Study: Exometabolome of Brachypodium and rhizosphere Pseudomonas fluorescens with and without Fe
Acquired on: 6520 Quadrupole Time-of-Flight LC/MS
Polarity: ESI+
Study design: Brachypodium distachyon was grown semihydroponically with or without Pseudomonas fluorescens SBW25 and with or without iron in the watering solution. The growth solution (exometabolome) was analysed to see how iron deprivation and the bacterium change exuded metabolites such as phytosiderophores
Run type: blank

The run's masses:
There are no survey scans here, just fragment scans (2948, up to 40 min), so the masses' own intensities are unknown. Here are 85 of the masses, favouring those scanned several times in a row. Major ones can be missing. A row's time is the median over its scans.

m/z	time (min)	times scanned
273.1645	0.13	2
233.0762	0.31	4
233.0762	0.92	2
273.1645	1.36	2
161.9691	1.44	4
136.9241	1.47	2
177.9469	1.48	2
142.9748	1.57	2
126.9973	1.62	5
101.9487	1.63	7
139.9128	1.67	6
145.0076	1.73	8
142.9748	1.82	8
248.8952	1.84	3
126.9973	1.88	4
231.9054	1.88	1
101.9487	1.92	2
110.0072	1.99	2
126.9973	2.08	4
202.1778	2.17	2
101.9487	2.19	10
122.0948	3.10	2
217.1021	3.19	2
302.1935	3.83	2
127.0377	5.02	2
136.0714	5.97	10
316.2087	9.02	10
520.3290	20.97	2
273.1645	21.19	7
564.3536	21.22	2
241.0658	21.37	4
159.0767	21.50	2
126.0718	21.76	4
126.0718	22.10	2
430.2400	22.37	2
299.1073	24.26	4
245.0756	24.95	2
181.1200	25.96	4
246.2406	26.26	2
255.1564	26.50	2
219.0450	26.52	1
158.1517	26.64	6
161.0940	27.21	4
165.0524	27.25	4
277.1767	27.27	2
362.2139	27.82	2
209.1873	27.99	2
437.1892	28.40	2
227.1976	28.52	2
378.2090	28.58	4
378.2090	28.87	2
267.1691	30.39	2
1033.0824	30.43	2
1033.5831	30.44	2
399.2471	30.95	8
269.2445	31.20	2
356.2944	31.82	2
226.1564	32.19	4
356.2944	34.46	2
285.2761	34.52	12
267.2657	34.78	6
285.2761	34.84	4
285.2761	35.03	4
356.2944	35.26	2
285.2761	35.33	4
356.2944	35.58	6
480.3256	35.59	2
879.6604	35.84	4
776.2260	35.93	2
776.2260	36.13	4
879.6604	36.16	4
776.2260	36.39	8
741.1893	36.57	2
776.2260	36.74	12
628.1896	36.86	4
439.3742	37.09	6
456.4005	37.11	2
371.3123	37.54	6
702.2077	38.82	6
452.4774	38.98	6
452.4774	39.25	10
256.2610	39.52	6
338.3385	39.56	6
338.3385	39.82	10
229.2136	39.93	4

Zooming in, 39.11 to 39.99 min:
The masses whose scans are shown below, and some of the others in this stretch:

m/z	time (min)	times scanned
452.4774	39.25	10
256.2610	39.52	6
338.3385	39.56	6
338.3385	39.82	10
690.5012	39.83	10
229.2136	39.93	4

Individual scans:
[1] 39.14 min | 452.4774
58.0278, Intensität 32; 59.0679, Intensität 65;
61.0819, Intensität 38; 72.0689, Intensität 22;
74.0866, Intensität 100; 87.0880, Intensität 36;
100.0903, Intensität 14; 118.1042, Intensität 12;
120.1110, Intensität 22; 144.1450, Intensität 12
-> By mass alone: 58.0278 C2H4NO+.

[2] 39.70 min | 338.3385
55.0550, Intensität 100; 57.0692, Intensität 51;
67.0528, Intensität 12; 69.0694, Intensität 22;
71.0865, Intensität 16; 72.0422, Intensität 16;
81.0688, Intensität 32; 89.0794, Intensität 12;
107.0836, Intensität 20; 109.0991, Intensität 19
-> Composition C22H44NO+; not identified further.
Peaks: 107.0836 = C8H11+; 81.0688 = C6H9+; 69.0694 = C5H9+; 67.0528 = C5H7+; 57.0692 = C4H9+

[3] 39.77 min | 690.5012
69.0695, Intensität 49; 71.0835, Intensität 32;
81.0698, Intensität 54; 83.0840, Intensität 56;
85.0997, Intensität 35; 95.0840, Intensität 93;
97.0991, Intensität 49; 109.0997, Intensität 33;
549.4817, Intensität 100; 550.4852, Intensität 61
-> Level 3: PE 32:1 | C37H72NO8P | [M+H]+.
Peaks: 549.4817 = C35H65O4+; 109.0997 = C8H13+; 95.0840 = C7H11+; 85.0997 = C6H13+; 83.0840 = C6H11+; 81.0698 = C6H9+; 69.0695 = C5H9+

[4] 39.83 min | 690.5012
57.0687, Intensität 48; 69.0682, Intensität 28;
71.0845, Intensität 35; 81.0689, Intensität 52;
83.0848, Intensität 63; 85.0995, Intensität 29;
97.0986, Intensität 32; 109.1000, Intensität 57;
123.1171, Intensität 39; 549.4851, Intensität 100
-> PE 32:1, C37H72NO8P, [M+H]+; phosphatidylethanolamine by its class-specific fragments.
Peaks: 549.4851 = C35H65O4+; 109.1000 = C8H13+; 85.0995 = C6H13+; 83.0848 = C6H11+; 81.0689 = C6H9+; 71.0845 = C5H11+; 69.0682 = C5H9+; 57.0687 = C4H9+

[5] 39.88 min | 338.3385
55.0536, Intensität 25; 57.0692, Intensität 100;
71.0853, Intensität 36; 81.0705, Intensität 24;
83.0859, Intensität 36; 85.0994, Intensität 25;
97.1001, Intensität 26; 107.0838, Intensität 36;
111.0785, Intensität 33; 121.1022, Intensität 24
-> Lipid FA 22:1 amide (C22H43NO, [M+H]+); chains and positions are not fixed.
Peaks: 111.0785 = C7H11O+; 107.0838 = C8H11+; 97.1001 = C7H13+; 85.0994 = C6H13+; 71.0853 = C5H11+; 57.0692 = C4H9+; 55.0536 = C4H7+

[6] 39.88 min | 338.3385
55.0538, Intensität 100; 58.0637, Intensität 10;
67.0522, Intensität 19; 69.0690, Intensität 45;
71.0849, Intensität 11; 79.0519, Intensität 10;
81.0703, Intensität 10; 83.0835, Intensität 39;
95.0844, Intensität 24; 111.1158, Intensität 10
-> Composition C22H44NO+; not identified further.
Peaks: 111.1158 = C8H15+; 95.0844 = C7H11+; 71.0849 = C5H11+; 69.0690 = C5H9+; 58.0637 = C3H8N+; 55.0538 = C4H7+

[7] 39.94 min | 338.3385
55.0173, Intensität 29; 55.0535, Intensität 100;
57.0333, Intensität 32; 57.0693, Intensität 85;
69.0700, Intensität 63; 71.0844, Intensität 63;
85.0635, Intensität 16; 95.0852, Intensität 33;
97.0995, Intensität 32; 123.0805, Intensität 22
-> Composition C22H44NO+; not identified further.
Peaks: 97.0995 = C7H13+; 95.0852 = C7H11+; 85.0635 = C5H9O+; 71.0844 = C5H11+; 69.0700 = C5H9+; 57.0693 = C4H9+; 57.0333 = C3H5O+; 55.0535 = C4H7+; 55.0173 = C3H3O+

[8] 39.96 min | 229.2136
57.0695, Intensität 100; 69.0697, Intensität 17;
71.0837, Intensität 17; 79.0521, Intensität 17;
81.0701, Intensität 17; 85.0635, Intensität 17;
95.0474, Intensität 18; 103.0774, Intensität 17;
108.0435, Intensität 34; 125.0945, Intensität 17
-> Ion C14H29O2+, likely [M+H]+ of C14H28O2; structure open.
Peaks: 125.0945 = C8H13O+; 85.0635 = C5H9O+; 81.0701 = C6H9+; 69.0697 = C5H9+; 57.0695 = C4H9+

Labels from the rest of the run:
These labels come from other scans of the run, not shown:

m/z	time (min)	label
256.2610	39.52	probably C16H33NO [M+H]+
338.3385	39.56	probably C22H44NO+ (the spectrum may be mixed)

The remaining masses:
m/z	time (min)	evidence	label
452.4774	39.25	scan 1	unknown
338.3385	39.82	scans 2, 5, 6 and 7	FA 22:1 amide, C22H43NO [M+H]+, usually a lab contaminant
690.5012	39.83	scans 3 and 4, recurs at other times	PE 32:1, C37H72NO8P [M+H]+ (perhaps background, or a peak's tail)
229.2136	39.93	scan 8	probably C14H28O2 [M+H]+